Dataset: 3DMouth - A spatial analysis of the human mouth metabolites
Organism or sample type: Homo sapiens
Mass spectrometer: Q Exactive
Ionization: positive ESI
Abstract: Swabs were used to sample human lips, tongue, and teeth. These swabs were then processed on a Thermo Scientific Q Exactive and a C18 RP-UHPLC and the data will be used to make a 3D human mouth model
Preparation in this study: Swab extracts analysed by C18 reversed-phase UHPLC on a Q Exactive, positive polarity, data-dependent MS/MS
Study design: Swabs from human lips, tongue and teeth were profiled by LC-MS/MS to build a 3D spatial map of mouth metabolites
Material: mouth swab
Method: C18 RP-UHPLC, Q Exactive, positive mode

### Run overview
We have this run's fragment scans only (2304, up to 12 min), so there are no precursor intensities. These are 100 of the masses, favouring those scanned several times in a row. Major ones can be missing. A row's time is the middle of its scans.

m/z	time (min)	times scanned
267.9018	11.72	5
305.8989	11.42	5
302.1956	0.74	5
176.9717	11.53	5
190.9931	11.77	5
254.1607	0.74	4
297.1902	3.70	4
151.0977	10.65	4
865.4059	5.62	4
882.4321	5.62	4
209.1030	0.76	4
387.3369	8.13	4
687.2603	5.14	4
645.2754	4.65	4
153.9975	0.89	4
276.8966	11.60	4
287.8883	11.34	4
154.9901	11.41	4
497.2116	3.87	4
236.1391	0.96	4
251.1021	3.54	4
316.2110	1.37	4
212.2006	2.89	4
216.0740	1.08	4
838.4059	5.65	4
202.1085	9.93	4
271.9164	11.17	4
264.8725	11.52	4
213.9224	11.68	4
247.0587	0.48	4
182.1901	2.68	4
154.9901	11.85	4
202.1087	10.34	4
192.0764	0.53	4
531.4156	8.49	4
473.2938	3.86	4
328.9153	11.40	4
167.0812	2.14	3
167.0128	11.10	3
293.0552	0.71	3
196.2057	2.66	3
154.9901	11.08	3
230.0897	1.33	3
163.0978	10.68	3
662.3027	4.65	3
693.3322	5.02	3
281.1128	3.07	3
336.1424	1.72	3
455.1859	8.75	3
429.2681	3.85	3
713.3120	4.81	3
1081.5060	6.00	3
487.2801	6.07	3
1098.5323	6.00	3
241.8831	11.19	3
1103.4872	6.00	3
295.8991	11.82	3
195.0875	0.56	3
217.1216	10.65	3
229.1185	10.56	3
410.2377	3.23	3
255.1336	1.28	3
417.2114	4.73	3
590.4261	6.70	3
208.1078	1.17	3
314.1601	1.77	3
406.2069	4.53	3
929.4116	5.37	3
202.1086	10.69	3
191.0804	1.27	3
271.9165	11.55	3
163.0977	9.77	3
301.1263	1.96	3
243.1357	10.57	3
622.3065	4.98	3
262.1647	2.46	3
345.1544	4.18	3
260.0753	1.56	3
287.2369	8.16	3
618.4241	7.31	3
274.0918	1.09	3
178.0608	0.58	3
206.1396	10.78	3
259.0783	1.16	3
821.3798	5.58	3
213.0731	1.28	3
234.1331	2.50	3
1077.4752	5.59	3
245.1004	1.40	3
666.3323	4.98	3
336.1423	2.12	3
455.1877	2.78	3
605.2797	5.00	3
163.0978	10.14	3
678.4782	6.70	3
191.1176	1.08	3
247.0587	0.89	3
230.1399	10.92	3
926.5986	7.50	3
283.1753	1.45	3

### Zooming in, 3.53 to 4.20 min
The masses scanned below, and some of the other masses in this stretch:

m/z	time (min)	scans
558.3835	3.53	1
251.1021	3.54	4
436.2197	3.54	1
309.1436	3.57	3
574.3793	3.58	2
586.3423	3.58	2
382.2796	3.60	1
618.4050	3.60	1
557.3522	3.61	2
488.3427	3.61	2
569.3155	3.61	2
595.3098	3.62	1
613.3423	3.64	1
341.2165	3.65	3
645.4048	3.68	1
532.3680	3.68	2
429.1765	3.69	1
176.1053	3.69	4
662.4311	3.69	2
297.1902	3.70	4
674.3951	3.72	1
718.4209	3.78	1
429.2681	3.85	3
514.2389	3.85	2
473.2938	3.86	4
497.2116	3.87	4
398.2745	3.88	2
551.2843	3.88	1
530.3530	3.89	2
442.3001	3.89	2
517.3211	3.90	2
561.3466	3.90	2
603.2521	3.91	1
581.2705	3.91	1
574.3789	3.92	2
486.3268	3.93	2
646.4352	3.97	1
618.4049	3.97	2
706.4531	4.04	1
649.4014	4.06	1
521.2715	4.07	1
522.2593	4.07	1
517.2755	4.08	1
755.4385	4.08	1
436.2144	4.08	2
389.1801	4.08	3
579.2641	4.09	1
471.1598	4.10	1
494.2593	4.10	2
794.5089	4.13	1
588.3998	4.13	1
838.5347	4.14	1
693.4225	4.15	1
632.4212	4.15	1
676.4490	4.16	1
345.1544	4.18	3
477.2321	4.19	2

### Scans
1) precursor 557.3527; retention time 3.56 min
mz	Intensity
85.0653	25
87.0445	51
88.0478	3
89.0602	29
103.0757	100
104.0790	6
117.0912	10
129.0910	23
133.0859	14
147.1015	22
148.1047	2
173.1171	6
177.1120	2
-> Tentatively C=CCOCCOCCOCCOCCOCCOCCOCCOCCOCCOCCOCCOC (C26H52O12, [M+H]+). Estimated probability 0.61.
Assigned peaks: 173.1171 C9H17O3+; 147.1015 C7H15O3+; 129.0910 C7H13O2+; 117.0912 C6H13O2+; 103.0757 C5H11O2+; 89.0602 C4H9O2+; 87.0445 C4H7O2+; 85.0653 C5H9O+
Candidates for C26H52O12 [M+H]+, with the chance of each: C=CCOCCOCCOCCOCCOCCOCCOCCOCCOCCOCCOCCOC 0.61; COCCOCCOCCOCCOCCOCCOCCOCCOCCOCCOC1CCCCO1 0.06; C=COCCCOCCOCCOCCOCCOCCOCCOCCOCCOCCOCCOC 0.03; not listed 0.30

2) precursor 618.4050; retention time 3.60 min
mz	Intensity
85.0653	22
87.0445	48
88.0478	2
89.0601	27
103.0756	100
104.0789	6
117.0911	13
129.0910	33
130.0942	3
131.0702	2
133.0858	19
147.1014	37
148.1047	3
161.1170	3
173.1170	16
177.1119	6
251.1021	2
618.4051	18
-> Tentatively C=CCOCCOCCOCCOCCOCCOCCOCCOCCOCCOCCOCCOCCOC (C28H56O13, [M+NH4]+). Estimated probability 0.58.
Assigned peaks: 618.4051 precursor; 177.1119 C8H17O4+; 173.1170 C9H17O3+; 147.1014 C7H15O3+; 129.0910 C7H13O2+; 117.0911 C6H13O2+; 103.0756 C5H11O2+; 89.0601 C4H9O2+; 87.0445 C4H7O2+; 85.0653 C5H9O+
Candidates for C28H56O13 [M+NH4]+, with the chance of each: C=CCOCCOCCOCCOCCOCCOCCOCCOCCOCCOCCOCCOCCOC 0.58; COCCOCCOCCOCCOCCOCCOCCOCCOCCOCCOCCOC1CCCCO1 0.05; C=COCCCOCCOCCOCCOCCOCCOCCOCCOCCOCCOCCOCCOC 0.03; not listed 0.34

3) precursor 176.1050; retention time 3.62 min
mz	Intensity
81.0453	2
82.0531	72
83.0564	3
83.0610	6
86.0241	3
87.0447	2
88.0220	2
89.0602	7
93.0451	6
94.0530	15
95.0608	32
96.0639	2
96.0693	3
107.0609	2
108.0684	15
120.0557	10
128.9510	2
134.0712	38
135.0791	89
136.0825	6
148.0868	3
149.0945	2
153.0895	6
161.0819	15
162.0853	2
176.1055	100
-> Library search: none. No confident formula. Small ions: 89.0602 C4H9O2+, 83.0610 C4H7N2+.

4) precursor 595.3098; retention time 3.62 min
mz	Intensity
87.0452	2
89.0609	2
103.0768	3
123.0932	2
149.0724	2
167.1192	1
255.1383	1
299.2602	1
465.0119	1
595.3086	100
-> Comes out with scan 1, and together they fit one molecule, C26H52O12, as [M+H]+ there and [M+K]+ here. So this ion is probably C26H52KO12+.
Assigned peaks: 595.3086 precursor; 299.2602 C18H35O3+; 167.1192 C9H20K+; 149.0724 C8H14K+; 103.0768 C5H11O2+; 89.0609 C4H9O2+; 87.0452 C4H7O2+

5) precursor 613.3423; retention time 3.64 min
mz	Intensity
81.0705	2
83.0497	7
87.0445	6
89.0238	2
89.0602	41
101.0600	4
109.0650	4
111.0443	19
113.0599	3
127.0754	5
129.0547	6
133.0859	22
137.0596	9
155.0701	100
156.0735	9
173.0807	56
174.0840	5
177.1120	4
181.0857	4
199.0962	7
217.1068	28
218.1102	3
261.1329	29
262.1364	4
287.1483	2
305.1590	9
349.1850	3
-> Best ion formula, uncertain: C28H53O14+. Estimated probability 0.90.
Assigned peaks: 305.1590 C14H25O7+; 261.1329 C12H21O6+; 217.1068 C10H17O5+; 199.0962 C10H15O4+; 173.0807 C8H13O4+; 137.0596 C8H9O2+; 129.0547 C6H9O3+; 127.0754 C7H11O2+; 111.0443 C6H7O2+; 101.0600 C5H9O2+; 89.0602 C4H9O2+; 87.0445 C4H7O2+; 83.0497 C5H7O+

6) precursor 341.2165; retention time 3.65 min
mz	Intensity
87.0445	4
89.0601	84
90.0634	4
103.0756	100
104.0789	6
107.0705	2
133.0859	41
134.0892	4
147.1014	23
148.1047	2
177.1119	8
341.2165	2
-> Tentatively COCCOCCOCCOCCOCCOCCOCCO or a related isomer (C15H32O8, [M+H]+). Estimated probability 0.52.
Assigned peaks: 341.2165 precursor; 177.1119 C8H17O4+; 147.1014 C7H15O3+; 103.0756 C5H11O2+; 89.0601 C4H9O2+; 87.0445 C4H7O2+
Candidates for C15H32O8 [M+H]+, with the chance of each: COCCOCCOCCOCCOCCOCCOCCO 0.50; not listed 0.50

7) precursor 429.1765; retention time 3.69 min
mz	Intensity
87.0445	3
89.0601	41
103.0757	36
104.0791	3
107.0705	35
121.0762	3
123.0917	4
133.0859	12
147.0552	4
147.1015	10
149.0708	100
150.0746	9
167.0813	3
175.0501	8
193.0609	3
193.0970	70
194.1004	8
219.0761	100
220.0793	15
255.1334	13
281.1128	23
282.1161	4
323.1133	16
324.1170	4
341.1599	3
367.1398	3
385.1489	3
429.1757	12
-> Best ion formula, uncertain: C21H25N4O6+. Estimated probability 0.56.
Assigned peaks: 429.1757 precursor; 323.1133 C17H15N4O3+; 281.1128 C13H17N2O5+; 255.1334 C12H19N2O4+; 219.0761 C11H11N2O3+; 193.0970 C10H13N2O2+; 175.0501 C9H7N2O2+; 149.0708 C8H9N2O+; 147.1015 C7H15O3+; 147.0552 C8H7N2O+; 107.0705 C4H11O3+; 103.0757 C5H11O2+
Candidates for C21H24N4O6 [M+H]+, with the chance of each: Cc1ccc(NC(=O)Nc2ccc(C)c(NC(=O)OCCOCCO)c2)cc1N=C=O (in silico) 0.14; not listed 0.86

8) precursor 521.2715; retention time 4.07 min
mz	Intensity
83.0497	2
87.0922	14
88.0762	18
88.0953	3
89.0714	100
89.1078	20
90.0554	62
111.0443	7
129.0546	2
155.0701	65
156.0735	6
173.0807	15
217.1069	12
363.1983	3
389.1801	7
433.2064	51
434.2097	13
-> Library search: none. No confident formula. Small ions: 90.0554 C3H8NO2+, 89.1078 C4H13N2+, 89.0714 C3H9N2O+, 88.0762 C4H10NO+, 87.0922 C4H11N2+.

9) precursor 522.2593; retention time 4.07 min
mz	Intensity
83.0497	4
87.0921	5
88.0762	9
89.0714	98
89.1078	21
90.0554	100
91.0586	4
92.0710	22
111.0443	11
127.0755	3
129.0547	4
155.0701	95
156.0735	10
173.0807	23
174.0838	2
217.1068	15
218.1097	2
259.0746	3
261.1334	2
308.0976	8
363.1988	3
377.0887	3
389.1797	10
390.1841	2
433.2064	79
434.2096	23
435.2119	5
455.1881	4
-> Best ion formula, uncertain: C23H40NO12+. This scan alone may not settle the call. Estimated probability 0.62.
Assigned peaks: 433.2064 C20H33O10+ (C3H7NO2 lost); 389.1797 C18H29O9+; 308.0976 C11H18NO9+; 217.1068 C10H17O5+; 173.0807 C8H13O4+; 111.0443 C6H7O2+

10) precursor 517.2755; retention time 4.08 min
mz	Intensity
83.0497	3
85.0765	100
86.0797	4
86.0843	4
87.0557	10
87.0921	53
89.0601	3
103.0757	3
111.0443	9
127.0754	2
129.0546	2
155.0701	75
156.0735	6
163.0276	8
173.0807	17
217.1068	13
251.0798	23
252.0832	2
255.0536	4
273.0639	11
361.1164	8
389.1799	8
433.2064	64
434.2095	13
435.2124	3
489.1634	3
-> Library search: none. No confident formula. Small ions: 87.0921 C4H11N2+, 87.0557 C3H7N2O+, 85.0765 C4H9N2+.

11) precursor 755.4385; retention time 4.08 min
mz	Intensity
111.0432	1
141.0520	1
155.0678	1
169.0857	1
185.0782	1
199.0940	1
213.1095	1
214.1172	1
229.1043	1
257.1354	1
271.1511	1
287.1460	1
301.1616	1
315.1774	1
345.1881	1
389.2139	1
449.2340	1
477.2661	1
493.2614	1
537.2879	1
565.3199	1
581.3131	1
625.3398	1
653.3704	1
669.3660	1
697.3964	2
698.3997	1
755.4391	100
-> Likely formula C34H68O16 ([M+Na]+, ion C34H68NaO16+). Estimated probability 0.71.
Assigned peaks: 755.4391 precursor; 625.3398 C27H54NaO14+; 581.3131 C25H50NaO13+; 565.3199 C25H50NaO12+; 537.2879 C23H46NaO12+; 493.2614 C21H42NaO11+; 477.2661 C21H42NaO10+; 449.2340 C19H38NaO10+; 229.1043 C9H18NaO5+; 213.1095 C9H18NaO4+; 199.0940 C8H16NaO4+; 185.0782 C7H14NaO4+; 141.0520 C5H10NaO3+
Candidates for C34H68O16 [M+Na]+, with the chance of each: C=CCOCCOCCOCCOCCOCCOCCOCCOCCOCCOCCOCCOCCOCCOCCOCCOC 0.41; C=COCCCOCCOCCOCCOCCOCCOCCOCCOCCOCCOCCOCCOCCOCCOCCOC 0.03; not listed 0.56

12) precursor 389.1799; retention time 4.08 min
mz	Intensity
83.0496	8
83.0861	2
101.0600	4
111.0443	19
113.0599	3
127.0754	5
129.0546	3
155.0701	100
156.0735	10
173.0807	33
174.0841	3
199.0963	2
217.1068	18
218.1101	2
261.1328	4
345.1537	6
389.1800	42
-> Best ion formula, uncertain: C18H29O9+. Possibly formed in the source. Estimated probability 0.85.
Assigned peaks: 389.1800 precursor; 345.1537 C16H25O8+ (C2H4O lost); 261.1328 C12H21O6+; 217.1068 C10H17O5+; 173.0807 C8H13O4+; 127.0754 C7H11O2+; 111.0443 C6H7O2+; 83.0496 C5H7O+

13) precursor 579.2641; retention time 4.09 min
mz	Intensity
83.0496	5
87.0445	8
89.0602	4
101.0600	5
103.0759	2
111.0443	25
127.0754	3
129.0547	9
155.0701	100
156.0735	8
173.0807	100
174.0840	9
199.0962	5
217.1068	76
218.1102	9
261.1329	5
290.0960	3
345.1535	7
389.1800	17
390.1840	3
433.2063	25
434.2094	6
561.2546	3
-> Likely formula C26H42O14 ([M+H]+, ion C26H43O14+). Estimated probability 0.72.
Assigned peaks: 433.2063 C20H33O10+; 389.1800 C18H29O9+; 345.1535 C16H25O8+; 261.1329 C12H21O6+; 217.1068 C10H17O5+; 199.0962 C10H15O4+; 173.0807 C8H13O4+; 129.0547 C6H9O3+; 111.0443 C6H7O2+; 101.0600 C5H9O2+; 87.0445 C4H7O2+; 83.0496 C5H7O+
Candidates for C26H42O14 [M+H]+, with the chance of each: O=C(O)CCCCC(=O)OCCOCCOC(=O)CCCCC(=O)OCCOCCOC(=O)CCCCC(=O)O (in silico) 0.18; not listed 0.82

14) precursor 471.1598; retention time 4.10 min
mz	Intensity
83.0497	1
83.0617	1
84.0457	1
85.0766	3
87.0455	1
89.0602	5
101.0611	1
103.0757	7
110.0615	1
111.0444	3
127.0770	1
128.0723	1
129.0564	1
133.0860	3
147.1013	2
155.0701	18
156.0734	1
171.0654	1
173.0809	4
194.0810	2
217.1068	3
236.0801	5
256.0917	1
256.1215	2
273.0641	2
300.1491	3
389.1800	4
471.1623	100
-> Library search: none. Tentative formulas, best first: C14H28N6O10P+ 0.13. Small ions: 128.0723 C6H10NO2+, 127.0770 C7H11O2+, 110.0615 C6H8NO+, 89.0602 C4H9O2+, 87.0455 C4H7O2+, 85.0766 C4H9N2+, 84.0457 C4H6NO+, 83.0617 C4H7N2+. Commonly read as 89.0602 (polyethylene glycol unit), though other structures fit.

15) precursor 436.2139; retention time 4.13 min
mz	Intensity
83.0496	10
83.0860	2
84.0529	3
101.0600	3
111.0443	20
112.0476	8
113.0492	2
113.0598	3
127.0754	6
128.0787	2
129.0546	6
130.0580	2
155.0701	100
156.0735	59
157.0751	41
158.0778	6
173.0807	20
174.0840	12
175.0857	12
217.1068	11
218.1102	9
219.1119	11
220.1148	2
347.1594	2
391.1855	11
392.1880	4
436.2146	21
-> Probably not a sample metabolite as such: magnesium adduct ion, MgC16H34N3O9+. Estimated probability 0.76.

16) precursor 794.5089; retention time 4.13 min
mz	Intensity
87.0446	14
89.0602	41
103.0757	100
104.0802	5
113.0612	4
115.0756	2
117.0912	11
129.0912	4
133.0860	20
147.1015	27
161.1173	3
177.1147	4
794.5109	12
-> Best ion formula, uncertain: C36H76NO17+. Estimated probability 0.78.
Assigned peaks: 794.5109 precursor; 147.1015 C7H15O3+; 117.0912 C6H13O2+; 113.0612 C6H9O2+; 103.0757 C5H11O2+; 89.0602 C4H9O2+; 87.0446 C4H7O2+
Candidates for C36H72O17 [M+NH4]+, with the chance of each: C=CCOCCOCCOCCOCCOCCOCCOCCOCCOCCOCCOCCOCCOCCOCCOCCOCCOC 0.39; C=COCCCOCCOCCOCCOCCOCCOCCOCCOCCOCCOCCOCCOCCOCCOCCOCCOC 0.06; not listed 0.55

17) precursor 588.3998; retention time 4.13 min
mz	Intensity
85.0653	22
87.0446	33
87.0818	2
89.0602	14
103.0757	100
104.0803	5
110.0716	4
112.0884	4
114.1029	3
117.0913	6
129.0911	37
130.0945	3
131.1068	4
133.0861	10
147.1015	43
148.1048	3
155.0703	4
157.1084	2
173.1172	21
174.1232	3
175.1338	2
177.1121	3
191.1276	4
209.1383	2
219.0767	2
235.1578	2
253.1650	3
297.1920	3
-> Likely formula C27H54O12 ([M+NH4]+, ion C27H58NO12+). Estimated probability 0.88.
Assigned peaks: 191.1276 C9H19O4+; 173.1172 C9H17O3+; 147.1015 C7H15O3+; 131.1068 C7H15O2+; 129.0911 C7H13O2+; 117.0913 C6H13O2+; 103.0757 C5H11O2+; 89.0602 C4H9O2+; 87.0446 C4H7O2+; 85.0653 C5H9O+

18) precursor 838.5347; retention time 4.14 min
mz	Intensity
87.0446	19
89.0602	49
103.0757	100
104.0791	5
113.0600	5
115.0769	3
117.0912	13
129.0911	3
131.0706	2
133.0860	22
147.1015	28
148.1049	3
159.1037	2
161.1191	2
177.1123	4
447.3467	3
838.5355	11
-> Likely formula C38H76O18 ([M+NH4]+, ion C38H80NO18+). Estimated probability 0.75.
Assigned peaks: 838.5355 precursor; 177.1123 C8H17O4+; 147.1015 C7H15O3+; 117.0912 C6H13O2+; 113.0600 C6H9O2+; 103.0757 C5H11O2+; 89.0602 C4H9O2+; 87.0446 C4H7O2+
Candidates for C38H76O18 [M+NH4]+, with the chance of each: C=CCOCCOCCOCCOCCOCCOCCOCCOCCOCCOCCOCCOCCOCCOCCOCCOCCOCCOC 0.32; C=COCCCOCCOCCOCCOCCOCCOCCOCCOCCOCCOCCOCCOCCOCCOCCOCCOCCOC 0.05; not listed 0.63

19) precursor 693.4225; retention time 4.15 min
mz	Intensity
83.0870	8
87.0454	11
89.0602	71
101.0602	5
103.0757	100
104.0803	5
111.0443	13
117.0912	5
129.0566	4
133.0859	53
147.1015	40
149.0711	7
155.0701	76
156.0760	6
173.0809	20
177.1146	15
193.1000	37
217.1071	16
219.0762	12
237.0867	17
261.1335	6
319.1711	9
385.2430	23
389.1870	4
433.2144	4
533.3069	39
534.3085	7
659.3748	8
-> Likely formula C31H64O16 ([M+H]+, ion C31H65O16+). Estimated probability 0.70.
Assigned peaks: 385.2430 C17H37O9+; 319.1711 C22H23O2+; 261.1335 C12H21O6+; 217.1071 C10H17O5+; 193.1000 C15H13+; 173.0809 C8H13O4+; 147.1015 C7H15O3+; 117.0912 C6H13O2+; 111.0443 C6H7O2+; 103.0757 C5H11O2+; 101.0602 C5H9O2+; 89.0602 C4H9O2+; 87.0454 C4H7O2+; 83.0870 C6H11+
Candidates for C31H64O16 [M+H]+, with the chance of each: COCCOCCOCCOCCOCCOCCOCCOCCOCCOCCOCCOCCOCCOCCOCCO 0.42; not listed 0.58

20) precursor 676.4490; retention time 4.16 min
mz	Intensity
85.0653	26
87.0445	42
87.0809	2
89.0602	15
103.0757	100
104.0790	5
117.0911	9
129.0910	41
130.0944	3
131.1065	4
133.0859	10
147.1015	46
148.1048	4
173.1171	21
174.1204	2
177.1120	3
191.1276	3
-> Likely formula C31H62O14 ([M+NH4]+, ion C31H66NO14+). Estimated probability 0.89.
Assigned peaks: 173.1171 C9H17O3+; 147.1015 C7H15O3+; 131.1065 C7H15O2+; 129.0910 C7H13O2+; 117.0911 C6H13O2+; 103.0757 C5H11O2+; 89.0602 C4H9O2+; 87.0445 C4H7O2+; 85.0653 C5H9O+

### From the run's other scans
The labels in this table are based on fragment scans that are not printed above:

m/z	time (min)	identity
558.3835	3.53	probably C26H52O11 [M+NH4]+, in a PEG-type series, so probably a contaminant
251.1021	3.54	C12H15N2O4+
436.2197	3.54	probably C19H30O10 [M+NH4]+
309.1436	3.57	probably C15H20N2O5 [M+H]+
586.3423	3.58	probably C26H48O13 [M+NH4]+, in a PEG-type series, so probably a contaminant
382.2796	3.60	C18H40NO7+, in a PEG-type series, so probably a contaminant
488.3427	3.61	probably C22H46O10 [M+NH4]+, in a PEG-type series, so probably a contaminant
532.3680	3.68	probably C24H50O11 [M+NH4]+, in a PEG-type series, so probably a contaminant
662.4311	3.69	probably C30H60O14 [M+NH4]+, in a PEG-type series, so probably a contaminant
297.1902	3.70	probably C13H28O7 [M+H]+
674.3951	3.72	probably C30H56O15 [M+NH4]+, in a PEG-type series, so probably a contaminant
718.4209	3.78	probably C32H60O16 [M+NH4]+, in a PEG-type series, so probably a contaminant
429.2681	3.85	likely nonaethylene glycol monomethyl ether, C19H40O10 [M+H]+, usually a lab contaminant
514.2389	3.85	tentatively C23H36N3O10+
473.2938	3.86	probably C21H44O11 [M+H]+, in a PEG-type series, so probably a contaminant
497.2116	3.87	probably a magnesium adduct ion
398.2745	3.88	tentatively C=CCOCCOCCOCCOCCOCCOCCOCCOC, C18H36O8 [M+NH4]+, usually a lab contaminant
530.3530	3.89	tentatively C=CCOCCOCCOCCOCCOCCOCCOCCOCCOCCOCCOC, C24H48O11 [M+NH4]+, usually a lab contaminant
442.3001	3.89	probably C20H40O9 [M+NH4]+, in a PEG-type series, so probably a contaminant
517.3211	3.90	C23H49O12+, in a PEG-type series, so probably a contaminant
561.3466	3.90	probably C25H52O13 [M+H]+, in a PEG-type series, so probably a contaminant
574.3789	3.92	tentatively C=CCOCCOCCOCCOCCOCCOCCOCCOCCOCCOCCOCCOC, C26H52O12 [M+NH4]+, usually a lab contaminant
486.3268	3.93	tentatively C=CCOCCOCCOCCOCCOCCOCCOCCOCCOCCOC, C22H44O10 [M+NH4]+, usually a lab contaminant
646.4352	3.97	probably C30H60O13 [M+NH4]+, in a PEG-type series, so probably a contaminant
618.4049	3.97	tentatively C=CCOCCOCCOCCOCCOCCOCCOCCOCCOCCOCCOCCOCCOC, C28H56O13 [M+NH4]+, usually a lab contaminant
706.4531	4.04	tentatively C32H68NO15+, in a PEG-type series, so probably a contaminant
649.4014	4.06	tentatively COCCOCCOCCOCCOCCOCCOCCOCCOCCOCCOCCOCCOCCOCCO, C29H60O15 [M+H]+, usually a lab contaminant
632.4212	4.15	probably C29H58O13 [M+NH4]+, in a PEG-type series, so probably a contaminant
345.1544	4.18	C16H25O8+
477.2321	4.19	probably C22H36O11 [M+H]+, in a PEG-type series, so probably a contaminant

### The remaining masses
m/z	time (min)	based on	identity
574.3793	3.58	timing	probably [M+NH4]+ of the molecule that gives 557.3522 (tentatively C=CCOCCOCCOCCOCCOCCOCCOCCOCCOCCOCCOCCOC), usually a lab contaminant
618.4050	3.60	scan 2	tentatively C=CCOCCOCCOCCOCCOCCOCCOCCOCCOCCOCCOCCOCCOC, C28H56O13 [M+NH4]+, usually a lab contaminant
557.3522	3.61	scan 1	tentatively C=CCOCCOCCOCCOCCOCCOCCOCCOCCOCCOCCOCCOC, C26H52O12 [M+H]+, usually a lab contaminant
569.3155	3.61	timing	probably [M+H]+ of the molecule that gives 586.3423 (C26H48O13), in a PEG-type series, so probably a contaminant
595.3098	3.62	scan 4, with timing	probably [M+K]+ of the molecule that gives 557.3522 (tentatively C=CCOCCOCCOCCOCCOCCOCCOCCOCCOCCOCCOCCOC), usually a lab contaminant
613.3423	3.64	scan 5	tentatively C28H53O14+, in a PEG-type series, so probably a contaminant
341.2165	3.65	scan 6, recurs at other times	tentatively COCCOCCOCCOCCOCCOCCOCCO or an isomer, C15H32O8 [M+H]+, usually a lab contaminant (perhaps background, or a peak's tail)
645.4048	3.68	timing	probably [M+H]+ of the molecule that gives 662.4311 (C30H60O14), in a PEG-type series, so probably a contaminant
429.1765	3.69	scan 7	tentatively C21H25N4O6+
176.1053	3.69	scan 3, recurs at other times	unknown (perhaps background, or a peak's tail)
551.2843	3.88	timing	probably [M+K]+ of the molecule that gives 530.3530 (tentatively C=CCOCCOCCOCCOCCOCCOCCOCCOCCOCCOCCOC), usually a lab contaminant
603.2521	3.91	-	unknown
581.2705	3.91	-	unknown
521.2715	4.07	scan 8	unknown
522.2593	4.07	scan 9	tentatively C23H40NO12+
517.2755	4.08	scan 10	unknown
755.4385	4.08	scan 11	probably C34H68O16 [M+Na]+
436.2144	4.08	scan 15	probably a magnesium adduct ion
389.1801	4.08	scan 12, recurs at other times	tentatively C18H29O9+ (perhaps background, or a peak's tail)
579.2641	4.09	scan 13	probably C26H42O14 [M+H]+
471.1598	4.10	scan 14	unknown
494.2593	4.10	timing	probably [M+NH4]+ of the molecule that gives 477.2321 (C22H36O11), in a PEG-type series, so probably a contaminant
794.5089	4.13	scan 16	tentatively C36H76NO17+, in a PEG-type series, so probably a contaminant
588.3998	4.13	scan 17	probably C27H54O12 [M+NH4]+
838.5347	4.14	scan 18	probably C38H76O18 [M+NH4]+, in a PEG-type series, so probably a contaminant
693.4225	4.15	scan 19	probably C31H64O16 [M+H]+, in a PEG-type series, so probably a contaminant
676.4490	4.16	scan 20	probably C31H62O14 [M+NH4]+, in a PEG-type series, so probably a contaminant

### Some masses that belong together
- At 3.58 min, 2 masses probably come from one molecule, C26H48O13, in a PEG-type series, so probably a contaminant: 586.3423 [M+NH4]+ and 569.3155 [M+H]+.
- At 3.61 min, 3 masses probably come from one molecule, tentatively C=CCOCCOCCOCCOCCOCCOCCOCCOCCOCCOCCOCCOC (C26H52O12), usually a lab contaminant: 557.3522 [M+H]+, 574.3793 [M+NH4]+ and 595.3098 [M+K]+.
- At 3.69 min, 2 masses probably come from one molecule, C30H60O14, in a PEG-type series, so probably a contaminant: 662.4311 [M+NH4]+ and 645.4048 [M+H]+.
- At 3.89 min, 2 masses probably come from one molecule, tentatively C=CCOCCOCCOCCOCCOCCOCCOCCOCCOCCOCCOC (C24H48O11), usually a lab contaminant: 530.3530 [M+NH4]+ and 551.2843 [M+K]+.
- At 4.19 min, 2 masses probably come from one molecule, C22H36O11, in a PEG-type series, so probably a contaminant: 477.2321 [M+H]+ and 494.2593 [M+NH4]+.